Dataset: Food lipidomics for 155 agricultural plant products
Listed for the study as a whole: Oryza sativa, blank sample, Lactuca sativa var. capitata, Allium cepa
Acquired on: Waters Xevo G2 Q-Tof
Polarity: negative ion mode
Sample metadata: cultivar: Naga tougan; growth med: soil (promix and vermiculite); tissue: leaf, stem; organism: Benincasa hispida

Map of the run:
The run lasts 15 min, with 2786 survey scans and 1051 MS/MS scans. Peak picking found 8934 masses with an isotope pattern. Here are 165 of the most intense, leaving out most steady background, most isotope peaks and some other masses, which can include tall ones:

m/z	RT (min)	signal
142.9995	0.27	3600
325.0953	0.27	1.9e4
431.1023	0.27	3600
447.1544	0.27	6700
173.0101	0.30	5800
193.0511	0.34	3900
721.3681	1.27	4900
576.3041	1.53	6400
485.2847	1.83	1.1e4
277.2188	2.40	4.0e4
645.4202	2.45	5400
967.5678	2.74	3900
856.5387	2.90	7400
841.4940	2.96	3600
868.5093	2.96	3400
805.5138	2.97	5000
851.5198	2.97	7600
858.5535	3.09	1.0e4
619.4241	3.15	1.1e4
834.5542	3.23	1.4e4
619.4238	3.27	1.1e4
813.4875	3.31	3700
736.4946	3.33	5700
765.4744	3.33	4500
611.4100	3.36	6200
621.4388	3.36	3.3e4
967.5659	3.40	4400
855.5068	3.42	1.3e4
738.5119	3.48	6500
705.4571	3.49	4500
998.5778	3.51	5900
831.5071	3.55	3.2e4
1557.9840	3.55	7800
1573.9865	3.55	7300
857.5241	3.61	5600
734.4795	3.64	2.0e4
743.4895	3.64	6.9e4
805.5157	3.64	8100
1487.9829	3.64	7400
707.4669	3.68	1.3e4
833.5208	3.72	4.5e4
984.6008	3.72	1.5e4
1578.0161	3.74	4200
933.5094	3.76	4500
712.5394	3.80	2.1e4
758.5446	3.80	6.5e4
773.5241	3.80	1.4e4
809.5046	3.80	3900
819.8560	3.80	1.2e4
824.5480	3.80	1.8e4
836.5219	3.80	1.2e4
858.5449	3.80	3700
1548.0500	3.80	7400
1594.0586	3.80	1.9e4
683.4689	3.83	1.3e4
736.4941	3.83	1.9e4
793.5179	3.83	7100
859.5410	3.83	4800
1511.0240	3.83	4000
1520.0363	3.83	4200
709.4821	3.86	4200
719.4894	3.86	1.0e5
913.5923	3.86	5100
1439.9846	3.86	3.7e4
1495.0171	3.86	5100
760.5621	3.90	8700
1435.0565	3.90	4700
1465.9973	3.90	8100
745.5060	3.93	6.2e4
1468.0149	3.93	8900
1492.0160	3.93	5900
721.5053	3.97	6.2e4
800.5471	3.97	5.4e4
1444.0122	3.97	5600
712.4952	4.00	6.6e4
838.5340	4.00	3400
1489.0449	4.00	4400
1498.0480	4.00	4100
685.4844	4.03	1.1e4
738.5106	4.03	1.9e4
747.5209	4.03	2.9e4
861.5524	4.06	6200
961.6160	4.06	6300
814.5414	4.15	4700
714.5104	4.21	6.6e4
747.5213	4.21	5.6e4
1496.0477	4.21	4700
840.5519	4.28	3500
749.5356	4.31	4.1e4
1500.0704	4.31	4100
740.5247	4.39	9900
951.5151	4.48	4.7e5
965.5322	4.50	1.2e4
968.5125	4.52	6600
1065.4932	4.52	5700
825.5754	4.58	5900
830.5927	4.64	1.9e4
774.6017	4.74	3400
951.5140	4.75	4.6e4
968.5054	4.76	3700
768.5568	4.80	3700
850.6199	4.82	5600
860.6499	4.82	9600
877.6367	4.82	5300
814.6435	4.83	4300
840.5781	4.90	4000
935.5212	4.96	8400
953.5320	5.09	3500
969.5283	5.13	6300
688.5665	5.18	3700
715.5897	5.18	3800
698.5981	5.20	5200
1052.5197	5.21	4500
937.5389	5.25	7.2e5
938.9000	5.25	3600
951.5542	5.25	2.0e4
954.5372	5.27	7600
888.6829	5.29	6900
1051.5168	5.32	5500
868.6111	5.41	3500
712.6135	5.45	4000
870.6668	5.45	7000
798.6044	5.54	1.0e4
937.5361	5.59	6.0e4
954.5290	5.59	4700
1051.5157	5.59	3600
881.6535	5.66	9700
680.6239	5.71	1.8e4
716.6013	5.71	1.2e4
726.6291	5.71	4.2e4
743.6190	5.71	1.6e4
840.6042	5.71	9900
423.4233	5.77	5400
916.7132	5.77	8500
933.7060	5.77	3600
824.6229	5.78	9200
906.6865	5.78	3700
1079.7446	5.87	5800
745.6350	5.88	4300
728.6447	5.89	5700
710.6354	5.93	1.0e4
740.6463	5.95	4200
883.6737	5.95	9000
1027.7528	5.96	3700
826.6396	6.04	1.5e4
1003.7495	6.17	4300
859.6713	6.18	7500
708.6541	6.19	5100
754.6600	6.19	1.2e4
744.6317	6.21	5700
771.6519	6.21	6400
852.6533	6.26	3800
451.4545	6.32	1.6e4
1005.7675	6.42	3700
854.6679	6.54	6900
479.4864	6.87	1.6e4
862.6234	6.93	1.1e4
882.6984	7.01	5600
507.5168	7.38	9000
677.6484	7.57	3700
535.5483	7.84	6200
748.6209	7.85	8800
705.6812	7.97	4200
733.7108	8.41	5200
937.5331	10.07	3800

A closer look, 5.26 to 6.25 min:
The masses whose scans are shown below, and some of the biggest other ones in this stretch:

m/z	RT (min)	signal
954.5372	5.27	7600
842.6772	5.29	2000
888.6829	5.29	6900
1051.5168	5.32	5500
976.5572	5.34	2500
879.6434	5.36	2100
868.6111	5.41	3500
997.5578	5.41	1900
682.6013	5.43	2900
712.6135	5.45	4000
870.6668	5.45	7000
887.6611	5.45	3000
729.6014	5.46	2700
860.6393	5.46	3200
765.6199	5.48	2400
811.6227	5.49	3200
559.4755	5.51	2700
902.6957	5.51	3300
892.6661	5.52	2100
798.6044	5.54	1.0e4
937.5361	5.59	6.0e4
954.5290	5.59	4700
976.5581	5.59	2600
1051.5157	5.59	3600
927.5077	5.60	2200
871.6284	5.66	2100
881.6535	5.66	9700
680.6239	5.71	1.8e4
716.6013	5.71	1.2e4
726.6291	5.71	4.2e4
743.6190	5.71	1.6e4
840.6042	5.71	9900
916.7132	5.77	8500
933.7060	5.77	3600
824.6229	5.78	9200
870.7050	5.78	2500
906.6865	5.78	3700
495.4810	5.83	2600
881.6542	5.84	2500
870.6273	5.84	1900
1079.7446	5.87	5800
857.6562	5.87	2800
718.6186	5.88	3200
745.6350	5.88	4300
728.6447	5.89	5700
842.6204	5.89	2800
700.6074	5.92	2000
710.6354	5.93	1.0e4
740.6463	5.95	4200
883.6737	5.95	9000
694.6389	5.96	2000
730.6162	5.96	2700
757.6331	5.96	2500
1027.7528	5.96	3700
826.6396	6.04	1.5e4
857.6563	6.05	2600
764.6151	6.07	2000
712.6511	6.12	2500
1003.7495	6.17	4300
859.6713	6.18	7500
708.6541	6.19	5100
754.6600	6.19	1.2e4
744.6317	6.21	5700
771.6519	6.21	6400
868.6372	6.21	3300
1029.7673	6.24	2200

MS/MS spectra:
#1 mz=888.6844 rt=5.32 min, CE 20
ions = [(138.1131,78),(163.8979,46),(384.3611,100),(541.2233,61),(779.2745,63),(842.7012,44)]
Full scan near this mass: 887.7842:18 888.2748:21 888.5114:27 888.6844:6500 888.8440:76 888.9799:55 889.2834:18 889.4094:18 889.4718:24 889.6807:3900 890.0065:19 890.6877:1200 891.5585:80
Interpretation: Ion formula C49H94NO12-; adduct and structure open. A better scan would help confirm this. Much of the strong signal is not assigned to this ion.

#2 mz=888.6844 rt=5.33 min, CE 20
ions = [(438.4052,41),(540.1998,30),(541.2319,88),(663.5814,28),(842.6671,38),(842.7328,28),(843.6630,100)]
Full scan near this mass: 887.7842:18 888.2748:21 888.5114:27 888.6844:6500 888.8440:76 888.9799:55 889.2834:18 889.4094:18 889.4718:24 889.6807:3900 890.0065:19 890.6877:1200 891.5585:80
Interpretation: Losses from the precursor: CH3NO to 843.6630. Ion formula C49H94NO12-; adduct and structure open. A better scan would help confirm this.

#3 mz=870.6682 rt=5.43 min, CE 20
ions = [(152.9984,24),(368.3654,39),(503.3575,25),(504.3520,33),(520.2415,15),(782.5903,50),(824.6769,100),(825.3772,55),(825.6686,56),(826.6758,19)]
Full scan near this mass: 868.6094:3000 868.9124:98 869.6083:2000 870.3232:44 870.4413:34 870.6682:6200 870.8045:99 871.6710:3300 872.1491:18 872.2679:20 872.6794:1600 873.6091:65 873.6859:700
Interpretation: Losses from the precursor: CO2 to 826.6758. Ion formula C49H92NO11-; adduct and structure open. A better scan would help confirm this.

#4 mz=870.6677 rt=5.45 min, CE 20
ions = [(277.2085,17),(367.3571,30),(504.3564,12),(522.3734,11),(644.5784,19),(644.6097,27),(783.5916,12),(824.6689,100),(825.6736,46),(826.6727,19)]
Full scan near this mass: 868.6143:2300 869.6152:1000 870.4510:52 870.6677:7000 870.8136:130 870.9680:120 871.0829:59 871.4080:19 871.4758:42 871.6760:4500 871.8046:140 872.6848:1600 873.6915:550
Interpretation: Losses from the precursor: CO2 to 826.6727. Best ion formula, uncertain: C49H92NO11-.

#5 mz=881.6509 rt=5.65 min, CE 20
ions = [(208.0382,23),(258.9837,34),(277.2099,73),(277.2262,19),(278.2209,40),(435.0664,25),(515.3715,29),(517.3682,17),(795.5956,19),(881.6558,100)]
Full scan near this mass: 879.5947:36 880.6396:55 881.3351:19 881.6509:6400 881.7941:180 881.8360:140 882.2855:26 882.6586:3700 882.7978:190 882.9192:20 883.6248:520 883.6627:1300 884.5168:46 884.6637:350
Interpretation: Best ion formula, uncertain: C54H89O9-. A better scan would help confirm this.

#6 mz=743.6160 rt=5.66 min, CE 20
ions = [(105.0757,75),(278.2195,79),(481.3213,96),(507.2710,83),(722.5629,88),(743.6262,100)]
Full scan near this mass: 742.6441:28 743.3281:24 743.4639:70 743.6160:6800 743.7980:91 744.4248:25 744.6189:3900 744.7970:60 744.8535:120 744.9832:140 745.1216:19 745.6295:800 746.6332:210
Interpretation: Best ion formula, uncertain: C47H83O6-. A better scan would help confirm this. Much of the strong signal is not assigned to this ion.

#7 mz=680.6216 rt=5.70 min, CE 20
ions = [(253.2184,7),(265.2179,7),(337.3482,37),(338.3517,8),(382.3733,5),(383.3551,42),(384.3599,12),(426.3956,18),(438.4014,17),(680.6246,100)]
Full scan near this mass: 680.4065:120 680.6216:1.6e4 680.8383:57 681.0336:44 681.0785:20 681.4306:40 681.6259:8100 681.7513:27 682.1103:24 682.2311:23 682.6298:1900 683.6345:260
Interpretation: Likely formula C42H83NO5 ([M-H]-, ion C42H82NO5-). Likely class: Sphingolipids. A better scan would help confirm this.

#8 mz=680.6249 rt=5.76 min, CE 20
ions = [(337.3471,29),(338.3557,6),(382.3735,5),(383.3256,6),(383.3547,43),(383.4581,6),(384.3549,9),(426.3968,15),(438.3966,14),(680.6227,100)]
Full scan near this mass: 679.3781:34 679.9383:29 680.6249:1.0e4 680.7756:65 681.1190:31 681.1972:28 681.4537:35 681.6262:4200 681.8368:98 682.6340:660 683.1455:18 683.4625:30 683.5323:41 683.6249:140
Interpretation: Assigned product ions: 426.3968 C26H52NO3-, 383.3547 C24H47O3-, 337.3471 C23H45O-. Likely formula C42H83NO5 ([M-H]-, ion C42H82NO5-). Likely class: Sphingolipids.

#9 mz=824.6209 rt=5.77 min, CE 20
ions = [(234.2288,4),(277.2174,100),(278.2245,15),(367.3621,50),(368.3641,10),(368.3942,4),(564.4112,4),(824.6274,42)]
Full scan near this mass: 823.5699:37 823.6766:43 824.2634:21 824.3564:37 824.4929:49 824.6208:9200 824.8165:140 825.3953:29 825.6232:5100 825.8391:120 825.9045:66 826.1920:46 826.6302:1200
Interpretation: Likely formula C47H88NO8P ([M-H]-, ion C47H87NO8P-). Likely class: Glycerophospholipids.

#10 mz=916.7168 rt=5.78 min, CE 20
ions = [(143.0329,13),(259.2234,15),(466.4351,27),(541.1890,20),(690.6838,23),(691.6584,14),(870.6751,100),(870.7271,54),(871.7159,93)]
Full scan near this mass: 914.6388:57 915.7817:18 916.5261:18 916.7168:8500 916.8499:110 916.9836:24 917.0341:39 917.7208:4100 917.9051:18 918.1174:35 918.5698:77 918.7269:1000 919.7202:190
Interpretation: Losses from the precursor: C2H6O to 870.6751. Probably HexCer 44:1;O4, C50H97NO10, as [M+HCOO]-. A better scan would help confirm this.

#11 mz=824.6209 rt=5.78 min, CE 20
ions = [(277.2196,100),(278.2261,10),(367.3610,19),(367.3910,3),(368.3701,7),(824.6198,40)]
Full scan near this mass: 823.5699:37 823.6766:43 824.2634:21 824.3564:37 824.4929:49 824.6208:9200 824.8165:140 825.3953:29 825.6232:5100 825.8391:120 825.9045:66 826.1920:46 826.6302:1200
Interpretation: Likely formula C47H88NO8P ([M-H]-, ion C47H87NO8P-). Likely class: Glycerophospholipids.

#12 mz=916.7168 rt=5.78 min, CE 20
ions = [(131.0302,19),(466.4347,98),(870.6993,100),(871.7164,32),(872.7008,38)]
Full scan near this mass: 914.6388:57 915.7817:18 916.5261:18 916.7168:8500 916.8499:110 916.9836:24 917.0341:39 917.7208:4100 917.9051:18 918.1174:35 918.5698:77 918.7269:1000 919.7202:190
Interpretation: Likely formula C50H97NO10 ([M+HCOO]-, ion C51H98NO12-). Likely class: Sphingolipids.

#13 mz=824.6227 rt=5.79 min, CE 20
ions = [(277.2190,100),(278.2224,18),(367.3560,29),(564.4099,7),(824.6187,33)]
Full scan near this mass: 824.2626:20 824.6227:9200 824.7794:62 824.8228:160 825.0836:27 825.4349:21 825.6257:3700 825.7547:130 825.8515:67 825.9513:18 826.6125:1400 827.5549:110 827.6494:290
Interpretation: [M-H]- of PE 18:3_24:0, C47H88NO8P (rule-based lipid annotation).

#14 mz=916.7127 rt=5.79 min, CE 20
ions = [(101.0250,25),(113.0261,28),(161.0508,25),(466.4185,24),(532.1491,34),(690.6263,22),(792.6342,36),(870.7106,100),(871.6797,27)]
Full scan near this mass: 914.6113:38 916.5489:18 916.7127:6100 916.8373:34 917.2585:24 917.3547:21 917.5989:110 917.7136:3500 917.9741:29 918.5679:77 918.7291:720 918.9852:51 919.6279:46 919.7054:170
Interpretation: Assigned ions: 870.7106 C50H96NO10-, 101.0250 C4H5O3-. Ion formula C51H98NO12-; adduct and structure open. Likely class: Sphingolipids.

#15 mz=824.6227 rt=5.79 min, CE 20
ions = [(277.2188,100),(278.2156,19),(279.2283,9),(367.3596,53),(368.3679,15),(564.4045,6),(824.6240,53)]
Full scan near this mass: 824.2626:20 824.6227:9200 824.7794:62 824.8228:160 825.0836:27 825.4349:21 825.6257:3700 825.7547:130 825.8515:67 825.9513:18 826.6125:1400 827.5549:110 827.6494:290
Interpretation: Likely formula C47H88NO8P ([M-H]-, ion C47H87NO8P-). Likely class: Glycerophospholipids.

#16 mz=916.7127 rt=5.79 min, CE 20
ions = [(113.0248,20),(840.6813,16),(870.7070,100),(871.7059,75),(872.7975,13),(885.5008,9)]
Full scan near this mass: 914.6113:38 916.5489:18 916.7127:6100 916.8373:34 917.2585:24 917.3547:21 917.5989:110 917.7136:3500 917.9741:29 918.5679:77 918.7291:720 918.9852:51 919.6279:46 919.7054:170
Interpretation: Ion formula C51H98NO12-; adduct and structure open.

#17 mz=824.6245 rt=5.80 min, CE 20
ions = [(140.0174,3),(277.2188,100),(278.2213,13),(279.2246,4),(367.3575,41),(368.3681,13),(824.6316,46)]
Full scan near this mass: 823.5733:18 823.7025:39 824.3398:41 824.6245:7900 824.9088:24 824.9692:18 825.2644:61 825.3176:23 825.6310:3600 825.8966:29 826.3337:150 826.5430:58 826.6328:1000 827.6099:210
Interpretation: Likely formula C47H88NO8P ([M-H]-, ion C47H87NO8P-). Likely class: Glycerophospholipids.

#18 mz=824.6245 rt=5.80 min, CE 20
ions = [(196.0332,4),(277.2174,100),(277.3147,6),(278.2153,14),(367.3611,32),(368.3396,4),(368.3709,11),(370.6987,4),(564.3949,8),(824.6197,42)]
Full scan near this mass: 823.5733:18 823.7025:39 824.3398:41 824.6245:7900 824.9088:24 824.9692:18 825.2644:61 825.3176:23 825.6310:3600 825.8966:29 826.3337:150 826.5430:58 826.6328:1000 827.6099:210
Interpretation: Peaks explained: 367.3611 C24H47O2-, 277.2174 C18H29O2-. Likely formula C47H88NO8P ([M-H]-, ion C47H87NO8P-).

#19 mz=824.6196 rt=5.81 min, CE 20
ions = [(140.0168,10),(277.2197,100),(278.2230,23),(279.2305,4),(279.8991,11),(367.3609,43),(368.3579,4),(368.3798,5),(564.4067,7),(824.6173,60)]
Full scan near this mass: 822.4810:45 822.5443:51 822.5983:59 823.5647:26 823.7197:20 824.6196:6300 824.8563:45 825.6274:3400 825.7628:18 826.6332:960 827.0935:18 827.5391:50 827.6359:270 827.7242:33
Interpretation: [M-H]- of PE 18:3_24:0, C47H88NO8P (rule-based lipid annotation).

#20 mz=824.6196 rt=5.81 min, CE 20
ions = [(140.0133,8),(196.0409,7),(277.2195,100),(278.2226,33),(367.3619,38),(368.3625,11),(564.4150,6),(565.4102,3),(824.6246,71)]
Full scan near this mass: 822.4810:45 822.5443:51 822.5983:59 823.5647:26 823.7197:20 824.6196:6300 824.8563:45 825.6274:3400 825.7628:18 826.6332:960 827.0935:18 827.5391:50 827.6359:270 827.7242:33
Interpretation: The fragments point to phosphatidylethanolamine: PE 18:3_24:0, C47H88NO8P, [M-H]-.

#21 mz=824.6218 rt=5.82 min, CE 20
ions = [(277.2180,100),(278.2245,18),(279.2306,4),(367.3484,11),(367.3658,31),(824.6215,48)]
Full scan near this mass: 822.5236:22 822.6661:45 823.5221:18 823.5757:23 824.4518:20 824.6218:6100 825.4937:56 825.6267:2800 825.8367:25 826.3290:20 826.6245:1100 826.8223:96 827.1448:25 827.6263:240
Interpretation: Likely formula C47H88NO8P ([M-H]-, ion C47H87NO8P-).

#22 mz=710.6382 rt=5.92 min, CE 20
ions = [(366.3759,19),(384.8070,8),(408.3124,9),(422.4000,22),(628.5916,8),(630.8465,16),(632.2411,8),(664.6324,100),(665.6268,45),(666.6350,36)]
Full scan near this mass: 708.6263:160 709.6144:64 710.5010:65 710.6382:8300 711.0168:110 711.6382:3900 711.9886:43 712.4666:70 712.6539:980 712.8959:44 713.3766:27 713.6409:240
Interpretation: Losses from the precursor: CH2O2 to 664.6324. Ion formula C43H84NO6-; adduct and structure open. A better scan would help confirm this.

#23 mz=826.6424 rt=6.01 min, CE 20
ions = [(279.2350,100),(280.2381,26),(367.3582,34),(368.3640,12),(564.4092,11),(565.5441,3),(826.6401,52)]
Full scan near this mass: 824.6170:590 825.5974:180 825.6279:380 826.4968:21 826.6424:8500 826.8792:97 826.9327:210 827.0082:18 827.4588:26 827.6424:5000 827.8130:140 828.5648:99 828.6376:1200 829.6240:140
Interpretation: Likely formula C47H90NO8P ([M-H]-, ion C47H89NO8P-). Likely class: Glycerophospholipids.

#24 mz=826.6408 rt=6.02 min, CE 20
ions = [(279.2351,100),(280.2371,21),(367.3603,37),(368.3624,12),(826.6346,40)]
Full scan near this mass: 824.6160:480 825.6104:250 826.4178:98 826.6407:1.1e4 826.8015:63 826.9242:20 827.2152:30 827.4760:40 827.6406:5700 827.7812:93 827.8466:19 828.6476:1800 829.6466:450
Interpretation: Likely formula C47H90NO8P ([M-H]-, ion C47H89NO8P-). Likely class: Glycerophospholipids.

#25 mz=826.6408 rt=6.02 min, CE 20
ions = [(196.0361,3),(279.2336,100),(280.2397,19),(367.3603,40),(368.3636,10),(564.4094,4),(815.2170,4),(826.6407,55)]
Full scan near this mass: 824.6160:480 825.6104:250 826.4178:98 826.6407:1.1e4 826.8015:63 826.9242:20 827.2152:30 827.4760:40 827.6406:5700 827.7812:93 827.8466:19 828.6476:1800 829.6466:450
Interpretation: Likely formula C47H90NO8P ([M-H]-, ion C47H89NO8P-). Likely class: Glycerophospholipids.

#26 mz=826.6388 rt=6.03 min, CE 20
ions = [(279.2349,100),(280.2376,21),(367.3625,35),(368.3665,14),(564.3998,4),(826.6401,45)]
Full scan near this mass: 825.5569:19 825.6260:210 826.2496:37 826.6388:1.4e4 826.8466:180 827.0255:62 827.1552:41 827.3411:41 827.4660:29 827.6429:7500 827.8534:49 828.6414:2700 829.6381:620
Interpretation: Assigned ions: 564.3998 C29H59NO7P-, 279.2349 C18H31O2-. Likely formula C47H90NO8P ([M-H]-, ion C47H89NO8P-). Likely class: Glycerophospholipids.

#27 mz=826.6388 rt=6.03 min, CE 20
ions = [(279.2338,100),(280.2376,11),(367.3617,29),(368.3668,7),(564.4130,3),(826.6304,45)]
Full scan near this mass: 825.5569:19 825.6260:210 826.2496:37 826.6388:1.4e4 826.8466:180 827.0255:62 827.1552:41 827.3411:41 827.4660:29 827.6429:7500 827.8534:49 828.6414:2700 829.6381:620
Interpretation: Likely formula C47H90NO8P ([M-H]-, ion C47H89NO8P-). Likely class: Glycerophospholipids.

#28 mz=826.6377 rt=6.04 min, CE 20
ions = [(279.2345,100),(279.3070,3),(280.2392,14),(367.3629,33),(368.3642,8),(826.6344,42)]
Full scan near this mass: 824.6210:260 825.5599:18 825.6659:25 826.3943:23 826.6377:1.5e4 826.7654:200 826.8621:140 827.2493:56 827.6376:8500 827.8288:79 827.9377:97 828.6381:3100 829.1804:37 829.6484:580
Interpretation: Likely formula C47H90NO8P ([M-H]-, ion C47H89NO8P-). Likely class: Glycerophospholipids.

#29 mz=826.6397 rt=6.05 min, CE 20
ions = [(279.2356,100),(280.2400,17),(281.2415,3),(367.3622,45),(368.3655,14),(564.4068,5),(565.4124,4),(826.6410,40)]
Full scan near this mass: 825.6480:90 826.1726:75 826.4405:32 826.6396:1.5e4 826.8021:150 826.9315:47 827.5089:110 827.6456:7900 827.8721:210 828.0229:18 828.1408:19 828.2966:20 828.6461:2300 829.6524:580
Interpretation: Likely formula C47H90NO8P ([M-H]-, ion C47H89NO8P-). Likely class: Glycerophospholipids.

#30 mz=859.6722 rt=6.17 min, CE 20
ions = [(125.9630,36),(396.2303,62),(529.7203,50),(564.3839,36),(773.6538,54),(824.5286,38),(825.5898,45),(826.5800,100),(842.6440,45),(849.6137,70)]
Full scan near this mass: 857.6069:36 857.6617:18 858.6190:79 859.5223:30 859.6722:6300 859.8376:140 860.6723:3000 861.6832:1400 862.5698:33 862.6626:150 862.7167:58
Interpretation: Best ion formula, uncertain: C52H91O9-. A better scan would help confirm this. Much of the strong signal is not assigned to this ion.

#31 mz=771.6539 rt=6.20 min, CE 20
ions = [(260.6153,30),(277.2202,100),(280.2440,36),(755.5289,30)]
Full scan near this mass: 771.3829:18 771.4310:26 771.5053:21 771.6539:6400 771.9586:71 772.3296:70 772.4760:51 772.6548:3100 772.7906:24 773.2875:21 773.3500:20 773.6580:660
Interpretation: Best ion formula, uncertain: C49H87O6-. A better scan would help confirm this. Much of the strong signal is not assigned to this ion.

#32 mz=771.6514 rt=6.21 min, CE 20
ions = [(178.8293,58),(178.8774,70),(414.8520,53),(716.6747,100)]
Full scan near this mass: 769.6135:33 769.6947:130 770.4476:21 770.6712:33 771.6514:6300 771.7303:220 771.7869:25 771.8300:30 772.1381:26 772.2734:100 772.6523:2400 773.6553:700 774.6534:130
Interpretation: Best ion formula, uncertain: C49H87O6-. A better scan would help confirm this. Much of the strong signal is not assigned to this ion.

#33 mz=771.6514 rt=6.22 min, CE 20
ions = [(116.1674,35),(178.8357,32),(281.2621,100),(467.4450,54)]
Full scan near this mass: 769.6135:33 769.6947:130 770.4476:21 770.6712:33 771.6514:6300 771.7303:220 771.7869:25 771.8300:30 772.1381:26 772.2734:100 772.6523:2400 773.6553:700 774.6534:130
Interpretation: Best ion formula, uncertain: C49H87O6-. A better scan would help confirm this. Much of the strong signal is not assigned to this ion.

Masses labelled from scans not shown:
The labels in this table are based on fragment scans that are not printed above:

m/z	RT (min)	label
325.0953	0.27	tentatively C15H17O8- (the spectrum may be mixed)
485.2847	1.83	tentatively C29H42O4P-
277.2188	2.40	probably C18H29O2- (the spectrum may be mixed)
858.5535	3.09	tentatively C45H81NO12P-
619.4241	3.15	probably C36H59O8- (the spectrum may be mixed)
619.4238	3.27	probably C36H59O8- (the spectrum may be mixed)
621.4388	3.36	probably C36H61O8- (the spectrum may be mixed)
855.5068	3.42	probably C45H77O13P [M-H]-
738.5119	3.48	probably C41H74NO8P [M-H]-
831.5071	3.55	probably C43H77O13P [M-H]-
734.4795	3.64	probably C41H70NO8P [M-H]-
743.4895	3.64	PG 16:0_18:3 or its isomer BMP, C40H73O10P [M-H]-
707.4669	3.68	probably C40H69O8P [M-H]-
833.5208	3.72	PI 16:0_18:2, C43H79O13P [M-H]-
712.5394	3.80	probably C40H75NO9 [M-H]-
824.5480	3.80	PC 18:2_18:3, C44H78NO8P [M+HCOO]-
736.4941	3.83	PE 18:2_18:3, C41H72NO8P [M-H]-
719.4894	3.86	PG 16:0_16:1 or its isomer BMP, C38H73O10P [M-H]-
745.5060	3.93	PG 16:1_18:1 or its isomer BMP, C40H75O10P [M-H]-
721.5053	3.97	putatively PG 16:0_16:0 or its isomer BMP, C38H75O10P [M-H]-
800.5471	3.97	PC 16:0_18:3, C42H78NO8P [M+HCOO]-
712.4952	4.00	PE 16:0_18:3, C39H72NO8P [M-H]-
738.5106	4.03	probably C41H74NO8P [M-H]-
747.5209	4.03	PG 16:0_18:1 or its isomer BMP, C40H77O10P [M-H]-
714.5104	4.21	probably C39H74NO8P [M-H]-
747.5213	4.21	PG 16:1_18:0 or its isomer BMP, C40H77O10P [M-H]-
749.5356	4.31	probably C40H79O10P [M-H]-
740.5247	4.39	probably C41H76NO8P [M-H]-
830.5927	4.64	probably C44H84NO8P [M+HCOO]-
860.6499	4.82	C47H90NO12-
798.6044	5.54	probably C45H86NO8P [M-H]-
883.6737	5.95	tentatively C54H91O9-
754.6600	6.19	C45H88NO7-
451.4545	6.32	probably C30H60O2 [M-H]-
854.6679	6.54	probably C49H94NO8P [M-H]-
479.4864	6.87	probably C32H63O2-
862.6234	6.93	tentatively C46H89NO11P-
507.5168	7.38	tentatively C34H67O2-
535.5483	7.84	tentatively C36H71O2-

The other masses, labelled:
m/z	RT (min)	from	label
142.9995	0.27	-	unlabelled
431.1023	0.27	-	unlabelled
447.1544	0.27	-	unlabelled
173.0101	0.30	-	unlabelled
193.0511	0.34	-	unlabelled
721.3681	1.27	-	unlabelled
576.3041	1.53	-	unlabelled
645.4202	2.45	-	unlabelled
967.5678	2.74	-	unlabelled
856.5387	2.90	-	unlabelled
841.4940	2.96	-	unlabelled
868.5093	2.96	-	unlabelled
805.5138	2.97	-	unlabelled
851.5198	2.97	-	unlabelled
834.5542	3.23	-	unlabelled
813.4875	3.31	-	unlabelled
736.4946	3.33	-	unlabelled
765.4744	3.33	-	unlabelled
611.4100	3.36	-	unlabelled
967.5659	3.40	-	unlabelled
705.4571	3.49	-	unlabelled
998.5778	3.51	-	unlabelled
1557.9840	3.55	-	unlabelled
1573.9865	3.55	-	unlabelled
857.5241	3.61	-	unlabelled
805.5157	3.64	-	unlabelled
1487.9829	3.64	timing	probably [2M-H]- of the molecule that gives 743.4895 (PG 16:0_18:3 or its isomer BMP)
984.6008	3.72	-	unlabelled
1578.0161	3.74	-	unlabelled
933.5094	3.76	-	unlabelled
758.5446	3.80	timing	probably [M+HCOO]- of the molecule that gives 712.5394 (C40H75NO9)
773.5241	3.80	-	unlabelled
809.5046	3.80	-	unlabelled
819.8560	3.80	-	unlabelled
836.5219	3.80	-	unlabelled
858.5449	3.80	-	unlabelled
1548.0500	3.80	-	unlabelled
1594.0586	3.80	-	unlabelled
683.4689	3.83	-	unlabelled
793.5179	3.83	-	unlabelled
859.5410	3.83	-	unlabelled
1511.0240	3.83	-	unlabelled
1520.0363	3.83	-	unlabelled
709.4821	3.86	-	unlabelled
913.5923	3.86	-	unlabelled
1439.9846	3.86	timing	probably [2M-H]- of the molecule that gives 719.4894 (PG 16:0_16:1 or its isomer BMP)
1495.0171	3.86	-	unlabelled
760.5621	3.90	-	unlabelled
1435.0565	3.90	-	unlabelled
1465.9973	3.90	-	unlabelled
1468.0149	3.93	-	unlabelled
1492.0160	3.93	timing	probably [2M-H]- of the molecule that gives 745.5060 (PG 16:1_18:1 or its isomer BMP)
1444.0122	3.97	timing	probably [2M-H]- of the molecule that gives 721.5053 (putatively PG 16:0_16:0 or its isomer BMP)
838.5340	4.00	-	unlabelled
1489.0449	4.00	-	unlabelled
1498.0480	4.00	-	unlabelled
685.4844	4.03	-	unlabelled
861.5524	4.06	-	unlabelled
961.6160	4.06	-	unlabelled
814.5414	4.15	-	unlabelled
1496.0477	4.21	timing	probably [2M-H]- of the molecule that gives 747.5213 (PG 16:1_18:0 or its isomer BMP)
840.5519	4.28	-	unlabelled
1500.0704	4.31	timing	probably [2M-H]- of the molecule that gives 749.5356 (C40H79O10P)
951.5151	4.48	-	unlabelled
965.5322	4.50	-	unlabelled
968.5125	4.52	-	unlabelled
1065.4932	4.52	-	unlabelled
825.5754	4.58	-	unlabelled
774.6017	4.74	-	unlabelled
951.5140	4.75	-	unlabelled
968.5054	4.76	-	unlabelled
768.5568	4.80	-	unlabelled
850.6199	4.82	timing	probably [M+Cl]- of the molecule that gives 860.6499 (C46H89NO10)
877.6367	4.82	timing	probably [M+NO3]- of the molecule that gives 860.6499 (C46H89NO10)
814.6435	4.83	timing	probably [M-H]- of the molecule that gives 860.6499 (C46H89NO10)
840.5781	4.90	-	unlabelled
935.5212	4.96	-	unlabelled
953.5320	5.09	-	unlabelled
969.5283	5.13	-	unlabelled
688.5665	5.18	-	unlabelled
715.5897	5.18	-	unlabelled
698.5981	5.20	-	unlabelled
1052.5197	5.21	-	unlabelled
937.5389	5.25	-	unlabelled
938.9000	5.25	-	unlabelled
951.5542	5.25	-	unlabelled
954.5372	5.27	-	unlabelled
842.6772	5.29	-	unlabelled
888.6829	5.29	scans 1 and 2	probably C49H94NO12- (the spectrum may be mixed)
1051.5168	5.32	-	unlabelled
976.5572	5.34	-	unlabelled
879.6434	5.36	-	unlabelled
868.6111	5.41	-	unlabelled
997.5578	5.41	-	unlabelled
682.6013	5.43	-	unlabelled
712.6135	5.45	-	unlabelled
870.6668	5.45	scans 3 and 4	probably C49H92NO11-, which with 860.6393 and 887.6611 fits [M+HCOO]- of C48H91NO9
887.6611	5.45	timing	probably [M+NO3]- of the molecule that gives 870.6668 (C48H91NO9)
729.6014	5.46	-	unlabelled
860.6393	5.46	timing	probably [M+Cl]- of the molecule that gives 870.6668 (C48H91NO9)
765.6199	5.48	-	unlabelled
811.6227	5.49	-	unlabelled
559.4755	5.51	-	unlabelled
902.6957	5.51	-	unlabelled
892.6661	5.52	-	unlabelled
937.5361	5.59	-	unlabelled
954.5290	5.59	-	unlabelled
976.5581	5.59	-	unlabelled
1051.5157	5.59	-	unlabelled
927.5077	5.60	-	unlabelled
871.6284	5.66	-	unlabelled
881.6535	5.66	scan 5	tentatively C54H89O9-
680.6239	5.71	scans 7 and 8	probably C42H83NO5 [M-H]-
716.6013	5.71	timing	probably [M+Cl]- of the molecule that gives 680.6239 (C42H83NO5)
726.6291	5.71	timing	probably [M+HCOO]- of the molecule that gives 680.6239 (C42H83NO5)
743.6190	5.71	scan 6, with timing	tentatively C47H83O6- (the spectrum may be mixed), though it may just be [M+NO3]- of the molecule that gives 680.6239 (C42H83NO5)
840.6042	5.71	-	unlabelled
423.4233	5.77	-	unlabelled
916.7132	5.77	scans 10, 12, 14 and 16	likely HexCer 44:1;O4, C50H97NO10 [M+HCOO]-
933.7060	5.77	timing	probably [M+NO3]- of the molecule that gives 916.7132 (likely HexCer 44:1;O4)
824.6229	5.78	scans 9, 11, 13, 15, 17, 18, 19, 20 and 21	PE 18:3_24:0, C47H88NO8P [M-H]-
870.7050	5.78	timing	probably [M-H]- of the molecule that gives 916.7132 (likely HexCer 44:1;O4)
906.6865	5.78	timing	probably [M+Cl]- of the molecule that gives 916.7132 (likely HexCer 44:1;O4)
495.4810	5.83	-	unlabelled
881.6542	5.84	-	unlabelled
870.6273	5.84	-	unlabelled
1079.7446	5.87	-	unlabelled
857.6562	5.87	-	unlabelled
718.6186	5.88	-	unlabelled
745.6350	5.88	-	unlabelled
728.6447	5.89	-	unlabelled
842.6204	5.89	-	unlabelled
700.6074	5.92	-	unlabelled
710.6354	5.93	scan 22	probably C43H84NO6-
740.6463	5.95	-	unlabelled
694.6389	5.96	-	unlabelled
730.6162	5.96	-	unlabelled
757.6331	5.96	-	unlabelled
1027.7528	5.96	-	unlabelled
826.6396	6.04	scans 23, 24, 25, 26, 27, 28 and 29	probably C47H90NO8P [M-H]-
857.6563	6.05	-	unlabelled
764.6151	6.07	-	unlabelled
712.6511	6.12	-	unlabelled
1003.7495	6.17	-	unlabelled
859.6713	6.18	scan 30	tentatively C52H91O9- (the spectrum may be mixed)
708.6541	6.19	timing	probably [M-H]- of the molecule that gives 754.6600 (C44H87NO5)
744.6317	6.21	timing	probably [M+Cl]- of the molecule that gives 754.6600 (C44H87NO5)
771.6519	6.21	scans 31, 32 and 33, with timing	tentatively C49H87O6- (the spectrum may be mixed), though it may just be [M+NO3]- of the molecule that gives 754.6600 (C44H87NO5)
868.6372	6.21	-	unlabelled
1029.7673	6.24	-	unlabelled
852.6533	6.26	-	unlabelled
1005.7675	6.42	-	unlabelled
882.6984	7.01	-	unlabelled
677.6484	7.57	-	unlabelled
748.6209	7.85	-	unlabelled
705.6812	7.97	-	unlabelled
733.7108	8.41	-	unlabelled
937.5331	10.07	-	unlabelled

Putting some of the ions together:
- At 3.64 min, 2 masses probably come from one molecule, PG 16:0_18:3 or its isomer BMP (C40H73O10P): 743.4895 [M-H]- and 1487.9829 [2M-H]-.
- At 3.80 min, 2 masses probably come from one molecule, C40H75NO9: 712.5394 [M-H]- and 758.5446 [M+HCOO]-.
- At 3.86 min, 2 masses probably come from one molecule, PG 16:0_16:1 or its isomer BMP (C38H73O10P): 719.4894 [M-H]- and 1439.9846 [2M-H]-.
- At 3.93 min, 2 masses probably come from one molecule, PG 16:1_18:1 or its isomer BMP (C40H75O10P): 745.5060 [M-H]- and 1492.0160 [2M-H]-.
- At 3.97 min, 2 masses probably come from one molecule, putatively PG 16:0_16:0 or its isomer BMP (C38H75O10P): 721.5053 [M-H]- and 1444.0122 [2M-H]-.
- At 4.21 min, 2 masses probably come from one molecule, PG 16:1_18:0 or its isomer BMP (C40H77O10P): 747.5213 [M-H]- and 1496.0477 [2M-H]-.
- At 4.31 min, 2 masses probably come from one molecule, C40H79O10P: 749.5356 [M-H]- and 1500.0704 [2M-H]-.
- At 4.82 min, 4 masses probably come from one molecule, C46H89NO10: 860.6499 [M+HCOO]-, 814.6435 [M-H]-, 850.6199 [M+Cl]- and 877.6367 [M+NO3]-.
- At 5.45 min, 3 masses probably come from one molecule, C48H91NO9: 870.6668 [M+HCOO]-, 860.6393 [M+Cl]- and 887.6611 [M+NO3]-.
- At 5.71 min, 3 masses probably come from one molecule, C42H83NO5: 680.6239 [M-H]-, 726.6291 [M+HCOO]- and 716.6013 [M+Cl]-.
- At 5.77 min, 4 masses probably come from one molecule, likely HexCer 44:1;O4 (C50H97NO10): 916.7132 [M+HCOO]-, 870.7050 [M-H]-, 906.6865 [M+Cl]- and 933.7060 [M+NO3]-.
- At 6.19 min, 3 masses probably come from one molecule, C44H87NO5: 754.6600 [M+HCOO]-, 708.6541 [M-H]- and 744.6317 [M+Cl]-.